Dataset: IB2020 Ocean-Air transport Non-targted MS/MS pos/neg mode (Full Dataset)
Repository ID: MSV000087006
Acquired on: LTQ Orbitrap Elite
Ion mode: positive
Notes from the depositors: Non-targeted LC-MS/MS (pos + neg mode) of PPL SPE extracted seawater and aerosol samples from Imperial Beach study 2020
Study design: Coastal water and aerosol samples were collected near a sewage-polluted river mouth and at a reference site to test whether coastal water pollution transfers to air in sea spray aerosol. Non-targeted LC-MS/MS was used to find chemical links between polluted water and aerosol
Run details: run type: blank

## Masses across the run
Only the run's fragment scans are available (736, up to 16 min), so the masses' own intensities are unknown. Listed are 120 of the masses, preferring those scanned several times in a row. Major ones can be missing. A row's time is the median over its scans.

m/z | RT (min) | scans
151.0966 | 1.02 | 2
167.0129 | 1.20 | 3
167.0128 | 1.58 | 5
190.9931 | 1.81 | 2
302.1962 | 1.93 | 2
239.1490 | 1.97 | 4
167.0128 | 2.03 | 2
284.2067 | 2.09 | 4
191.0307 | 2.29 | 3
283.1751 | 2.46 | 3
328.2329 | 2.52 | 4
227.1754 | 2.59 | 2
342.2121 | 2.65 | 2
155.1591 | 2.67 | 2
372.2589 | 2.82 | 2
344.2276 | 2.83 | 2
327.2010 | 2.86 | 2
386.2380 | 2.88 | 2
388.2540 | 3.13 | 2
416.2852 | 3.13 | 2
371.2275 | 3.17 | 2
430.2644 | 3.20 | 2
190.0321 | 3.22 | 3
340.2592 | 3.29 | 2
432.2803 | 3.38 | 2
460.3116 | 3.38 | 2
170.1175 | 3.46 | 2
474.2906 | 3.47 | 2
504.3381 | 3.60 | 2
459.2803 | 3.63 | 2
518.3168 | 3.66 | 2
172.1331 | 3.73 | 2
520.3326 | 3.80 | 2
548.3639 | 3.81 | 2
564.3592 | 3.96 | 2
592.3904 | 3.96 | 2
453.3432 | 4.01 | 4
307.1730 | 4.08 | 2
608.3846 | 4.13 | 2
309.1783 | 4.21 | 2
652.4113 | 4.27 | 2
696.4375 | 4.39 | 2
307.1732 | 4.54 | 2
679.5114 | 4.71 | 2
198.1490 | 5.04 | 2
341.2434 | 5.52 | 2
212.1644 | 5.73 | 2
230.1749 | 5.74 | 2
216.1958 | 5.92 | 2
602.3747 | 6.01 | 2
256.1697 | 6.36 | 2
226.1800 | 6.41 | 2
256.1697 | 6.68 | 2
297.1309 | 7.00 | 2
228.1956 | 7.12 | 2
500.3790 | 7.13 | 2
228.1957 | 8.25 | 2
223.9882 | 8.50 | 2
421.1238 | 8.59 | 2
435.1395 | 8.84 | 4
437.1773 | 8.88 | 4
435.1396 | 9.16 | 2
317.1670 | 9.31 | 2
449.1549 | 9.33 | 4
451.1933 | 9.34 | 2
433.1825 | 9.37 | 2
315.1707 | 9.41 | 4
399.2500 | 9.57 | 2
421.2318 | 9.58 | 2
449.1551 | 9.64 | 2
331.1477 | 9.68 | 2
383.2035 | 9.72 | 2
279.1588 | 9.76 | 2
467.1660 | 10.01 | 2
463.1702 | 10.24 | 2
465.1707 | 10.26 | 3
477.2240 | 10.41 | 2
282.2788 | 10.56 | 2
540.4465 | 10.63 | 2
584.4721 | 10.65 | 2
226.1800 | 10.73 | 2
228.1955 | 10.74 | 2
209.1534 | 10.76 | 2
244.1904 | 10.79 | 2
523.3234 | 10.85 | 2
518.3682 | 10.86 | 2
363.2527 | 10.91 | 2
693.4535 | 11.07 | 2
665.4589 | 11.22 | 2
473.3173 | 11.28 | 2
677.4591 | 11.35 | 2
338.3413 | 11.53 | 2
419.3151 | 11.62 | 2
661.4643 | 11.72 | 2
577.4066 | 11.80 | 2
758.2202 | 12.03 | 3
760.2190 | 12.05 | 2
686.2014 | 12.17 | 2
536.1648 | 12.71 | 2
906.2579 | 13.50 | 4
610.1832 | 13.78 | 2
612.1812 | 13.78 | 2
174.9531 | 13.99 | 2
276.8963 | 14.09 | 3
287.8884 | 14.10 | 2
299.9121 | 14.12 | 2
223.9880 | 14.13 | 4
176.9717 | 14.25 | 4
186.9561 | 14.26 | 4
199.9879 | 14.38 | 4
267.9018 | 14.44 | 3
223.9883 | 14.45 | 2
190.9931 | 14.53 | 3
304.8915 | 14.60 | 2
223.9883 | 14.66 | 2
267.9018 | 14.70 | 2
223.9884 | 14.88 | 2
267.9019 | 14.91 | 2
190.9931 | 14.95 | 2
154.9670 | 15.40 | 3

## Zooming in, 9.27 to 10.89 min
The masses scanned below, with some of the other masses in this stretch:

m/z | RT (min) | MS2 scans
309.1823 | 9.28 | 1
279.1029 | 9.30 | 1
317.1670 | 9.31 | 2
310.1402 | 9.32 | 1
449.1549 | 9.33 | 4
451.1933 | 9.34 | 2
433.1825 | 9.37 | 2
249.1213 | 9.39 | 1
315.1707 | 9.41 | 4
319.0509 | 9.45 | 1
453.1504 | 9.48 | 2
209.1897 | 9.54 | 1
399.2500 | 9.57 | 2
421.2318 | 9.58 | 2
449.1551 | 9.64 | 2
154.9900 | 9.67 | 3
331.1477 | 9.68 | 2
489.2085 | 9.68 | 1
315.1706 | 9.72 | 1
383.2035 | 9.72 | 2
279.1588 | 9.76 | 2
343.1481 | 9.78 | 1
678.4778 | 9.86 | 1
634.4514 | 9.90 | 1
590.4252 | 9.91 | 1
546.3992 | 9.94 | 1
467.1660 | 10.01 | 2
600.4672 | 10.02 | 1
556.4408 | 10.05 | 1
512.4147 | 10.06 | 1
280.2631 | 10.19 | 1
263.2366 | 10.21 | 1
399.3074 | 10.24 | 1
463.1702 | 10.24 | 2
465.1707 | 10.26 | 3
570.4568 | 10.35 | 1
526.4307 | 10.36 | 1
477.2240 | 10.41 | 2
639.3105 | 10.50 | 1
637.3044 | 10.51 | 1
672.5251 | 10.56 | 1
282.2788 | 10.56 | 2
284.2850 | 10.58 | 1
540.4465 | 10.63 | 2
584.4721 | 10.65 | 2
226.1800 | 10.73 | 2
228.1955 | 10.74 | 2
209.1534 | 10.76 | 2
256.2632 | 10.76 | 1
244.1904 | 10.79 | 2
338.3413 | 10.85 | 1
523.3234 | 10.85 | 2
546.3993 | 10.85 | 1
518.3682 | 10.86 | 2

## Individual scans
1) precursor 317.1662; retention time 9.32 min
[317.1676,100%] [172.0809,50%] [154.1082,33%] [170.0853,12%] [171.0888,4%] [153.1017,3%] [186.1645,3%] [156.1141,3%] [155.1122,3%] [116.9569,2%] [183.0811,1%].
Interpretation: No confident formula. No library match.

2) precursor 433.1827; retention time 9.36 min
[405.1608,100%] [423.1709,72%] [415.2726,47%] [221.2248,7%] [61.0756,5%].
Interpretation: Ion formula probably C21H30NaO8+. A better scan would help confirm this. Much of the strong signal is not assigned to this ion.

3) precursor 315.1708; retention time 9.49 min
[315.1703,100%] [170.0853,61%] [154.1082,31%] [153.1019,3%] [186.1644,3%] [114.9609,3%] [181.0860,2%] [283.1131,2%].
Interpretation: No confident formula. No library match.

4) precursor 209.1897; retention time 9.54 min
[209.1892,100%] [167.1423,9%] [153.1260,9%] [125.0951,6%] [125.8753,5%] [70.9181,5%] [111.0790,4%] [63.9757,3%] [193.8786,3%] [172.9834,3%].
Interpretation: Ion formula C14H25O+; adduct and structure open.
Annotated peaks: m/z 209.1892 precursor; m/z 167.1423 C11H19O+ (C3H6 lost); m/z 153.1260 C10H17O+ (C4H8 lost); m/z 125.0951 C8H13O+ (C6H12 lost)
Candidates for C14H24O [M+H]+, with the chance of each: 0.16 3-butyl-5-methyl-2-propylcyclohex-2-en-1-one, CCCCC1=C(CCC)C(=O)CC(C)C1; 0.09 2,4,4-trimethyl-3-(3-methylbutyl)cyclohex-2-en-1-one, CC1=C(CCC(C)C)C(C)(C)CCC1=O; 0.04 CCC(C)CC1=CC(=O)CC(C(C)C)C1; 0.71 none of these

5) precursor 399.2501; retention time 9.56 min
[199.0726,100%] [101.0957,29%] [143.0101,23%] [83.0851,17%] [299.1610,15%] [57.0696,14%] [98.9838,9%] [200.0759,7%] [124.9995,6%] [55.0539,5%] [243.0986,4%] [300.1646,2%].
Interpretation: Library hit: Tri(butoxyethyl)phosphate; C18H39O7P; [M+H]+; C(C)CCOCCOP(=O)(OCCOCCCC)OCCOCCCC. A positional isomer or stereoisomer could give the same spectrum. Belongs to Organic acids and derivatives > Organic phosphoric acids and derivatives.
Annotated peaks: m/z 299.1610 C12H28O6P+ (C6H12O lost); m/z 243.0986 C8H20O6P+ (C10H20O lost); m/z 199.0726 C6H16O5P+; m/z 143.0101 C2H8O5P+; m/z 124.9995 C2H6O4P+; m/z 101.0957 C6H13O+; m/z 98.9838 H4O4P+; m/z 83.0851 C6H11+; m/z 57.0696 C4H9+

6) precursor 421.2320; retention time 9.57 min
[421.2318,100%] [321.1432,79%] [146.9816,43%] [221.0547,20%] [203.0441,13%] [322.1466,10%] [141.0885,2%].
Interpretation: Comes out with scan 5, and the two masses fit one molecule, C18H39O7P, as [M+H]+ there and [M+Na]+ here. The ion is then C18H39NaO7P+.
Annotated peaks: m/z 421.2318 precursor; m/z 321.1432 C12H27NaO6P+ (C6H12O lost); m/z 221.0547 C6H15NaO5P+; m/z 203.0441 C6H13NaO4P+; m/z 146.9816 C2H5NaO4P+
Candidates for C18H39O7P [M+Na]+, with the chance of each: 0.17 Tri(butoxyethyl)phosphate, CCCCOCCOP(=O)(OCCOCCCC)OCCOCCCC; 0.83 none of these

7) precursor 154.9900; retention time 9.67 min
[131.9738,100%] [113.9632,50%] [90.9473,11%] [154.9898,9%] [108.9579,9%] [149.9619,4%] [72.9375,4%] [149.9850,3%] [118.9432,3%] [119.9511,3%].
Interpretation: Likely inorganic or metal-containing ion.

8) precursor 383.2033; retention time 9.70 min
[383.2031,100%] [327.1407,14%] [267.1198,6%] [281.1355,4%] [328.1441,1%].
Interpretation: Likely Tributyl citrate, CCCCOC(=O)CC(O)(CC(=O)OCCCC)C(=O)OCCCC (C18H32O7, [M+Na]+). Class: Carboxylic acids and derivatives.
Annotated peaks: m/z 383.2031 precursor; m/z 327.1407 C14H24NaO7+ (C4H8 lost); m/z 281.1355 C13H22NaO5+ (C5H10O2 lost); m/z 267.1198 C12H20NaO5+ (C6H12O2 lost)
Candidates for C18H32O7 [M+Na]+, with the chance of each: 0.86 Tributyl citrate, CCCCOC(=O)CC(O)(CC(=O)OCCCC)C(=O)OCCCC; 0.06 tris(2-methylpropyl) 2-hydroxypropane-1,2,3-tricarboxylate, CC(C)COC(=O)CC(O)(CC(=O)OCC(C)C)C(=O)OCC(C)C; 0.08 none of these

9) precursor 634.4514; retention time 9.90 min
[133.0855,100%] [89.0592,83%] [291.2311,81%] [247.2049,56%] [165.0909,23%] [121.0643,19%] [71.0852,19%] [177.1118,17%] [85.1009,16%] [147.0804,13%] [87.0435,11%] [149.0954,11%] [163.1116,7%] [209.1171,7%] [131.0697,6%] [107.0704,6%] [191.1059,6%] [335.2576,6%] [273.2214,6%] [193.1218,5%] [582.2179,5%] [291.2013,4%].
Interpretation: Putatively Nonoxynol-9 (C33H60O10, [M+NH4]+): CCCCCCCCCc1ccc(OCCOCCOCCOCCOCCOCCOCCOCCOCCO)cc1. Compound class: Benzenoids / Phenol ethers.
Annotated peaks: m/z 335.2576 C21H35O3+ (*CCOCCOCCOc1ccc(CCCCCCCCC)cc1); m/z 291.2311 C19H31O2+ (*CCOCCOc1ccc(CCCCCCCCC)cc1); m/z 247.2049 C17H27O+ (*CCOc1ccc(CCCCCCCCC)cc1); m/z 209.1171 C12H17O3+; m/z 193.1218 C12H17O2+; m/z 191.1059 C12H15O2+; m/z 177.1118 C8H17O4+ (*CCOCCOCCOCCO); m/z 165.0909 C10H13O2+; m/z 163.1116 C11H15O+; m/z 149.0954 C10H13O+; m/z 147.0804 C10H11O+; m/z 133.0855 C6H13O3+ (*CCOCCOCCO); m/z 131.0697 C6H11O3+; m/z 121.0643 C8H9O+; m/z 107.0704 C4H11O3+ (*OCCOCCO); m/z 89.0592 C4H9O2+ (*CCOCCO); m/z 87.0435 C4H7O2+; m/z 85.1009 C6H13+ (*CCCCCC); m/z 71.0852 C5H11+ (*CCCCC)

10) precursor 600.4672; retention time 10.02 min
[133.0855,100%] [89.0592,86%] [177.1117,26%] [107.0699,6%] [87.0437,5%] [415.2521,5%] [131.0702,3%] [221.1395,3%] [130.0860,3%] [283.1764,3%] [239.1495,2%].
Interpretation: Likely Polidocanol, CCCCCCCCCCCCOCCOCCOCCOCCOCCOCCOCCOCCOCCO or a close isomer (C30H62O10, [M+NH4]+). Class: Organooxygen compounds.
Annotated peaks: m/z 415.2521 C18H39O10+ (C12H27N lost); m/z 177.1117 C8H17O4+; m/z 133.0855 C6H13O3+; m/z 107.0699 C4H11O3+; m/z 89.0592 C4H9O2+; m/z 87.0437 C4H7O2+

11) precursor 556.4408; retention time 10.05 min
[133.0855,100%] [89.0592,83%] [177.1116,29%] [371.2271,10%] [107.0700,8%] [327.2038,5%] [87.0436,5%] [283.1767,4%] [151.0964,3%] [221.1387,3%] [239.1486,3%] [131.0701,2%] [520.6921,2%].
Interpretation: Likely Octaethylene glycol monododecyl ether, CCCCCCCCCCCCOCCOCCOCCOCCOCCOCCOCCOCCO or a close isomer (C28H58O9, [M+NH4]+). Class: Organooxygen compounds.
Annotated peaks: m/z 371.2271 C16H35O9+ (C12H27N lost); m/z 177.1116 C8H17O4+; m/z 133.0855 C6H13O3+; m/z 107.0700 C4H11O3+; m/z 89.0592 C4H9O2+; m/z 87.0436 C4H7O2+

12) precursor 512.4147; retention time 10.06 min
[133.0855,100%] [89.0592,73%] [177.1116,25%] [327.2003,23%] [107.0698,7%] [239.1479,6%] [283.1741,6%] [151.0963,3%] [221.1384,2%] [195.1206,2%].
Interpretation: C26H58NO8+; most likely C26H54O8 as [M+NH4]+. No structure assigned. Class: Organooxygen compounds.
Annotated peaks: m/z 327.2003 C14H31O8+ (C12H27N lost); m/z 283.1741 C12H27O7+; m/z 239.1479 C10H23O6+; m/z 177.1116 C8H17O4+; m/z 133.0855 C6H13O3+; m/z 107.0698 C4H11O3+; m/z 89.0592 C4H9O2+

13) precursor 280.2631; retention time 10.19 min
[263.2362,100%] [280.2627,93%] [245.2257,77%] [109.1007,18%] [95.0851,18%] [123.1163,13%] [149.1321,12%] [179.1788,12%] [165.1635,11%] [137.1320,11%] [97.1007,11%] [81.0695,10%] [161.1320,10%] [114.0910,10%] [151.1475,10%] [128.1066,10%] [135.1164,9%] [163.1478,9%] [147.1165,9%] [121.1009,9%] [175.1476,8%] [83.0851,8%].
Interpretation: Ion formula C18H34NO+; adduct and structure open.
Annotated peaks: m/z 280.2627 precursor; m/z 263.2362 C18H31O+ (NH3 lost); m/z 245.2257 C18H29+ (H2O + NH3 lost); m/z 179.1788 C13H23+ (C5H11NO lost); m/z 165.1635 C12H21+ (C6H13NO lost); m/z 163.1478 C12H19+ (C6H15NO lost); m/z 151.1475 C11H19+ (C7H15NO lost); m/z 149.1321 C11H17+ (C7H17NO lost); m/z 147.1165 C11H15+; m/z 137.1320 C10H17+ (C8H17NO lost); m/z 135.1164 C10H15+ (C8H19NO lost); m/z 128.1066 C7H14NO+ (C11H20 lost); m/z 123.1163 C9H15+ (C9H19NO lost); m/z 121.1009 C9H13+ (C9H21NO lost); m/z 114.0910 C6H12NO+ (C12H22 lost); m/z 109.1007 C8H13+ (C10H21NO lost); m/z 97.1007 C7H13+ (C11H21NO lost); m/z 95.0851 C7H11+ (C11H23NO lost); m/z 83.0851 C6H11+ (C12H23NO lost); m/z 81.0695 C6H9+ (C12H25NO lost)

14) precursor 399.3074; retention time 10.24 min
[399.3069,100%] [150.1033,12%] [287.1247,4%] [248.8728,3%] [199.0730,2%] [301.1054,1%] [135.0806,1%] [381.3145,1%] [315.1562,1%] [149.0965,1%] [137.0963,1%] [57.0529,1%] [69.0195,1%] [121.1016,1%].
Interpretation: [M+Na]+ of C21H44O5; a weak lead is 2-[2-[2-(2-tridecoxyethoxy)ethoxy]ethoxy]ethanol, CCCCCCCCCCCCCOCCOCCOCCOCCO or something close to it. Class: Organooxygen compounds. Another ion of the same compound would help confirm this.
Annotated peaks: m/z 399.3069 precursor; m/z 150.1033 C10H14O+•; m/z 149.0965 C10H13O+; m/z 137.0963 C9H13O+; m/z 135.0806 C9H11O+; m/z 121.1016 C9H13+

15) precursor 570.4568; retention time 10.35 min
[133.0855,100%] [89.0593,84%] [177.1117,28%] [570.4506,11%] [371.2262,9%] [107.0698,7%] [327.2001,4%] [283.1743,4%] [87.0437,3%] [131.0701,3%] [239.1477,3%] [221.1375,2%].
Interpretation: C29H64NO9+; most likely C29H60O9 as [M+NH4]+. No structure assigned. Class: Organooxygen compounds.
Annotated peaks: m/z 570.4506 precursor; m/z 371.2262 C16H35O9+ (C13H29N lost); m/z 327.2001 C14H31O8+; m/z 177.1117 C8H17O4+; m/z 133.0855 C6H13O3+; m/z 107.0698 C4H11O3+; m/z 89.0593 C4H9O2+
Candidates for C29H60O9 [M+NH4]+, with the chance of each: 0.26 CCCCCCCCCCCC(C)OCCOCCOCCOCCOCCOCCOCCOCCO; 0.14 CCCCCCCCCCCCCOCCOCCOCCOCCOCCOCCOCCOCCO; 0.04 CCCCCCCCCCC(CC)OCCOCCOCCOCCOCCOCCOCCOCCO (in silico); 0.03 CCCCCCC(CCCCCC)OCCOCCOCCOCCOCCOCCOCCOCCO (in silico); 0.53 none of these

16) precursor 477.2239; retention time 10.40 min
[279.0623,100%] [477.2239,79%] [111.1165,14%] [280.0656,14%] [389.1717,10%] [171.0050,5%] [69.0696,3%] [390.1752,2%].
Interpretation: [M+Na]+ of C27H34O6; a weak lead is CC(C)C(=O)OCC(C)(C)C(OC(=O)c1ccccc1C(=O)OCc1ccccc1)C(C)C or something close to it. Class: Benzene and substituted derivatives.
Annotated peaks: m/z 477.2239 precursor; m/z 389.1717 C23H26NaO4+ (C4H8O2 lost); m/z 279.0623 C15H12NaO4+ (C12H22O2 lost); m/z 111.1165 C8H15+

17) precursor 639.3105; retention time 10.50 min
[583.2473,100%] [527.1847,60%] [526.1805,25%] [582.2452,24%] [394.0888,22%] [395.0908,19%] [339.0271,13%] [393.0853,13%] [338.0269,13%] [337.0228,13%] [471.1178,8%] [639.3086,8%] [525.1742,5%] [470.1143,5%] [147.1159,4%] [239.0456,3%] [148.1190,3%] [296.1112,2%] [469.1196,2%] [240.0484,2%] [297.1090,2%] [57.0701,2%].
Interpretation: Ion formula probably C33H51O8P2+. What was isolated is the M+2 isotope of that ion.

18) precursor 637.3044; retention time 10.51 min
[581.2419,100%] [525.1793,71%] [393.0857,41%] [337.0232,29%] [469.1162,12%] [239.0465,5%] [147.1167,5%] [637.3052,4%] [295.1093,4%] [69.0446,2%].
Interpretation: [M+H]+ of C33H50O8P2; best candidate, uncertain: CC(C)(C)c1ccc(OP2(=O)OCC3(CO2)COP(=O)(Oc2ccc(C(C)(C)C)cc2C(C)(C)C)OC3)c(C(C)(C)C)c1. A better scan would help confirm this.
Annotated peaks: m/z 637.3052 precursor; m/z 581.2419 C29H43O8P2+ (C4H8 lost); m/z 525.1793 C25H35O8P2+ (C8H16 lost); m/z 469.1162 C21H27O8P2+ (C12H24 lost); m/z 393.0857 C15H23O8P2+; m/z 337.0232 C11H15O8P2+; m/z 295.1093 C15H20O4P+; m/z 239.0465 C11H12O4P+; m/z 147.1167 C11H15+
Candidates for C33H50O8P2 [M+H]+, with the chance of each: 0.60 CC(C)(C)c1ccc(OP2(=O)OCC3(CO2)COP(=O)(Oc2ccc(C(C)(C)C)cc2C(C)(C)C)OC3)c(C(C)(C)C)c1; 0.40 none of these

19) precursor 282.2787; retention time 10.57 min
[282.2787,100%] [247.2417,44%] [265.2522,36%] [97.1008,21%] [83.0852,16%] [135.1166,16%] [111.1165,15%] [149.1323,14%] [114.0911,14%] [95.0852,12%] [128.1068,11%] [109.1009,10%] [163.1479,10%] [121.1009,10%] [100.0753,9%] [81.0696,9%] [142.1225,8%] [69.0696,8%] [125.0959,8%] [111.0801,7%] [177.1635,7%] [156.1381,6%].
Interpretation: A weak lead: FA 18:1 amide, C18H35NO, [M+H]+.
Annotated peaks: m/z 282.2787 precursor; m/z 265.2522 C18H33O+ (NH3 lost); m/z 247.2417 C18H31+ (H2O + NH3 lost); m/z 156.1381 C9H18NO+ (C9H18 lost); m/z 149.1323 C11H17+; m/z 142.1225 C8H16NO+ (C10H20 lost); m/z 135.1166 C10H15+; m/z 128.1068 C7H14NO+ (C11H22 lost); m/z 125.0959 C8H13O+ (C10H23N lost); m/z 121.1009 C9H13+; m/z 114.0911 C6H12NO+ (C12H24 lost); m/z 111.1165 C8H15+ (C10H21NO lost); m/z 111.0801 C7H11O+ (C11H25N lost); m/z 109.1009 C8H13+ (C10H23NO lost); m/z 100.0753 C5H10NO+ (C13H26 lost); m/z 97.1008 C7H13+ (C11H23NO lost); m/z 95.0852 C7H11+ (C11H25NO lost); m/z 83.0852 C6H11+ (C12H25NO lost); m/z 81.0696 C6H9+; m/z 69.0696 C5H9+

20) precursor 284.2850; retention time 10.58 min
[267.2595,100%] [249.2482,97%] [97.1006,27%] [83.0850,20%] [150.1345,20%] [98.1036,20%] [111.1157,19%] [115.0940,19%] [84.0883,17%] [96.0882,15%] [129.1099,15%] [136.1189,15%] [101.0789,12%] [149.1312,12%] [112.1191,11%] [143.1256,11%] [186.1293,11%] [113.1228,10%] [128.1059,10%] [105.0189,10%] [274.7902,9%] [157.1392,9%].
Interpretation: Precursor loses H2O + NH3 to 249.2482. No confident formula. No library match.

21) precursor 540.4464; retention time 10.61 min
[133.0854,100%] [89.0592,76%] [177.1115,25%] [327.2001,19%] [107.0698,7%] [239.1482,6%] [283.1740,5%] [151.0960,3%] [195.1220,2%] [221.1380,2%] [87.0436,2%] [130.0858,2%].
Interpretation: [M+NH4]+ of C28H58O8; a weak lead is CCCCCCCCCCCCCCOCCOCCOCCOCCOCCOCCOCCO or something close to it. Class: Organooxygen compounds.
Annotated peaks: m/z 327.2001 C14H31O8+; m/z 283.1740 C12H27O7+; m/z 239.1482 C10H23O6+; m/z 107.0698 C4H11O3+

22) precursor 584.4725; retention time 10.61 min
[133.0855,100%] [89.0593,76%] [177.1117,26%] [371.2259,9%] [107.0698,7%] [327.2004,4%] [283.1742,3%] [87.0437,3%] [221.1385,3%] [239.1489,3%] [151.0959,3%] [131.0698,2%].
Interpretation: [M+NH4]+ of C30H62O9; a weak lead is CCCCCCCCCCCCCCOCCOCCOCCOCCOCCOCCOCCOCCO or something close to it. Class: Organooxygen compounds.
Annotated peaks: m/z 371.2259 C16H35O9+; m/z 177.1117 C8H17O4+; m/z 133.0855 C6H13O3+; m/z 107.0698 C4H11O3+; m/z 89.0593 C4H9O2+

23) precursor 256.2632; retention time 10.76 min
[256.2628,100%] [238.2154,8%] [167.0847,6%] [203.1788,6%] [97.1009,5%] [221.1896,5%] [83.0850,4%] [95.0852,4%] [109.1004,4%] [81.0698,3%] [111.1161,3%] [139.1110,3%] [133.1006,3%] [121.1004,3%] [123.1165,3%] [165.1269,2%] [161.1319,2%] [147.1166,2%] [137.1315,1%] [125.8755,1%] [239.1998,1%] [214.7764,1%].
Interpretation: Ion formula probably C16H34NO+.

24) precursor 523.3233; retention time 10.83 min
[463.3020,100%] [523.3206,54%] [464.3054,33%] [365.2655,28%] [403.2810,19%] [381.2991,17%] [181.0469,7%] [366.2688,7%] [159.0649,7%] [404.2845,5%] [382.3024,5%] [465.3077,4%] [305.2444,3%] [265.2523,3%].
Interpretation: [M+Na]+ of C27H48O8; a weak lead is 2,3-diacetyloxypropyl 12-acetyloxyoctadecanoate, CCCCCCC(CCCCCCCCCCC(=O)OCC(COC(C)=O)OC(C)=O)OC(C)=O or something close to it.
Annotated peaks: m/z 523.3206 precursor; m/z 463.3020 C25H44NaO6+ (C2H4O2 lost); m/z 403.2810 C23H40NaO4+ (C4H8O4 lost); m/z 381.2991 C23H41O4+ (C4H7NaO4 lost); m/z 365.2655 C20H38NaO4+ (C7H10O4 lost); m/z 181.0469 C7H10NaO4+; m/z 159.0649 C7H11O4+
Candidates for C27H48O8 [M+Na]+, with the chance of each: 0.37 2,3-diacetyloxypropyl 12-acetyloxyoctadecanoate, CCCCCCC(CCCCCCCCCCC(=O)OCC(COC(C)=O)OC(C)=O)OC(C)=O; 0.07 1,3-diacetyloxypropan-2-yl 12-acetyloxyoctadecanoate, CCCCCCC(CCCCCCCCCCC(=O)OC(COC(C)=O)COC(C)=O)OC(C)=O; 0.06 CCCCCCCC(CCCCCCCCCC(=O)OCC(COC(C)=O)OC(C)=O)OC(C)=O; 0.03 2,3-diacetyloxypropyl 3-acetyloxyoctadecanoate, CCCCCCCCCCCCCCCC(CC(=O)OCC(COC(C)=O)OC(C)=O)OC(C)=O; 0.47 none of these

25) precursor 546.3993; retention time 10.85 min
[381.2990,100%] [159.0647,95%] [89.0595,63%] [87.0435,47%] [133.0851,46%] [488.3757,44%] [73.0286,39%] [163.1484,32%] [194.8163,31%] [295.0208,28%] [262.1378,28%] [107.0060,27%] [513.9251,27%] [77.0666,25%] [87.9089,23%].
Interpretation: Ion formula probably C29H56NO8+. This spectrum alone may not be enough to confirm it.
Annotated peaks: m/z 381.2990 C23H41O4+ (C6H15NO4 lost); m/z 163.1484 C12H19+; m/z 159.0647 C7H11O4+; m/z 87.0435 C4H7O2+; m/z 73.0286 C3H5O2+

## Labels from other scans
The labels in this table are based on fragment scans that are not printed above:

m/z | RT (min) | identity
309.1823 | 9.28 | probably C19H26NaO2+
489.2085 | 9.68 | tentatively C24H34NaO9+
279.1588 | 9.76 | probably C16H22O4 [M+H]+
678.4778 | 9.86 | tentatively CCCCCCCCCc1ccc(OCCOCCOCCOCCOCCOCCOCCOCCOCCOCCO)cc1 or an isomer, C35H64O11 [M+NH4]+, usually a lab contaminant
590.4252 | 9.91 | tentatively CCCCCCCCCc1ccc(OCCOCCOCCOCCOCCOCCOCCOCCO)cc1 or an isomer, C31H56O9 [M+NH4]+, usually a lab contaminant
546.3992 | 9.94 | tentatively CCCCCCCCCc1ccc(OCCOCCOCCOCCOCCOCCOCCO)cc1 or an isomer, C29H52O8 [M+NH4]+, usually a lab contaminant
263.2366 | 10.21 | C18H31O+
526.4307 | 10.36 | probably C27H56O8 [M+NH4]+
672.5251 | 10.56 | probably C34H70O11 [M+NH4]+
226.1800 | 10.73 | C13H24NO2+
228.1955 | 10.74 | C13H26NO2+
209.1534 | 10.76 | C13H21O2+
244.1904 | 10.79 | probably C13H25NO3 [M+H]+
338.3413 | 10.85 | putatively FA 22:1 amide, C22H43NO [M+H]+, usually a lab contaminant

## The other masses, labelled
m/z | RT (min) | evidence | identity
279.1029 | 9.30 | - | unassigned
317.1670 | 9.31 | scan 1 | unassigned
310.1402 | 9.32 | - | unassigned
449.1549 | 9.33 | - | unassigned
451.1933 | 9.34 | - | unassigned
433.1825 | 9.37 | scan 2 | tentatively C21H30NaO8+ (the spectrum may be mixed)
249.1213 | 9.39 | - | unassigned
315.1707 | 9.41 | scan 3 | unassigned
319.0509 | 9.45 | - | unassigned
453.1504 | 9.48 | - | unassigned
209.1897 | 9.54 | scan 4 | C14H25O+
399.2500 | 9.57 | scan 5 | putatively Tri(butoxyethyl)phosphate, C18H39O7P [M+H]+, usually a lab contaminant
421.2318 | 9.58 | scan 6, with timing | probably [M+Na]+ of the molecule that gives 399.2500 (putatively Tri(butoxyethyl)phosphate), usually a lab contaminant
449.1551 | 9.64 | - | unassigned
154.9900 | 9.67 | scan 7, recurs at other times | probably an inorganic or metal-containing ion (perhaps background, or a peak's tail)
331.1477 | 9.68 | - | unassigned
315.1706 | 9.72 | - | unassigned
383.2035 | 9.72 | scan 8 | likely Tributyl citrate, C18H32O7 [M+Na]+, usually a lab contaminant
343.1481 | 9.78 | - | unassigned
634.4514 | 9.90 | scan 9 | putatively Nonoxynol-9, C33H60O10 [M+NH4]+, usually a lab contaminant
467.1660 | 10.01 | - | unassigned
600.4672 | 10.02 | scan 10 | likely Polidocanol or an isomer, C30H62O10 [M+NH4]+, usually a lab contaminant
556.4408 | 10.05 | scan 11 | likely Octaethylene glycol monododecyl ether or an isomer, C28H58O9 [M+NH4]+, usually a lab contaminant
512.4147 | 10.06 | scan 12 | probably C26H54O8 [M+NH4]+
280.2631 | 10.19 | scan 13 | C18H34NO+
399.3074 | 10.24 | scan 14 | tentatively 2-[2-[2-(2-tridecoxyethoxy)ethoxy]ethoxy]ethanol or an isomer, C21H44O5 [M+Na]+, usually a lab contaminant
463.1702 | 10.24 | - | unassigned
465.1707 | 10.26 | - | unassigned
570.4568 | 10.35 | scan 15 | probably C29H60O9 [M+NH4]+
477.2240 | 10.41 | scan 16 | tentatively CC(C)C(=O)OCC(C)(C)C(OC(=O)c1ccccc1C(=O)OCc1ccccc1)C(C)C or an isomer, C27H34O6 [M+Na]+, usually a lab contaminant
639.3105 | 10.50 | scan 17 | perhaps an isotope peak of C33H51O8P2+
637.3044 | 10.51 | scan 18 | tentatively CC(C)(C)c1ccc(OP2(=O)OCC3(CO2)COP(=O)(Oc2ccc(C(C)(C)C)cc2C(C)(C)C)OC3)c(C(C)(C)C)c1, C33H50O8P2 [M+H]+, usually a lab contaminant
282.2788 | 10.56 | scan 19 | tentatively FA 18:1 amide, C18H35NO [M+H]+, usually a lab contaminant
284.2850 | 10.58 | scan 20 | unassigned
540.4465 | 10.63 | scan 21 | tentatively CCCCCCCCCCCCCCOCCOCCOCCOCCOCCOCCOCCO or an isomer, C28H58O8 [M+NH4]+, usually a lab contaminant
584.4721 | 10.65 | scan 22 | tentatively CCCCCCCCCCCCCCOCCOCCOCCOCCOCCOCCOCCOCCO or an isomer, C30H62O9 [M+NH4]+, usually a lab contaminant
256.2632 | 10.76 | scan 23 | tentatively C16H34NO+
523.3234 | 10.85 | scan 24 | tentatively 2,3-diacetyloxypropyl 12-acetyloxyoctadecanoate or an isomer, C27H48O8 [M+Na]+
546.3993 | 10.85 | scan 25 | tentatively C29H56NO8+
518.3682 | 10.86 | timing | probably [M+NH4]+ of the molecule that gives 523.3234 (C27H48O8)

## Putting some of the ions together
- At 9.57 min, 2 masses probably come from one molecule, putatively Tri(butoxyethyl)phosphate (C18H39O7P), usually a lab contaminant: 399.2500 [M+H]+ and 421.2318 [M+Na]+.
- At 10.85 min, 2 masses probably come from one molecule, tentatively 2,3-diacetyloxypropyl 12-acetyloxyoctadecanoate or an isomer (C27H48O8): 523.3234 [M+Na]+ and 518.3682 [M+NH4]+.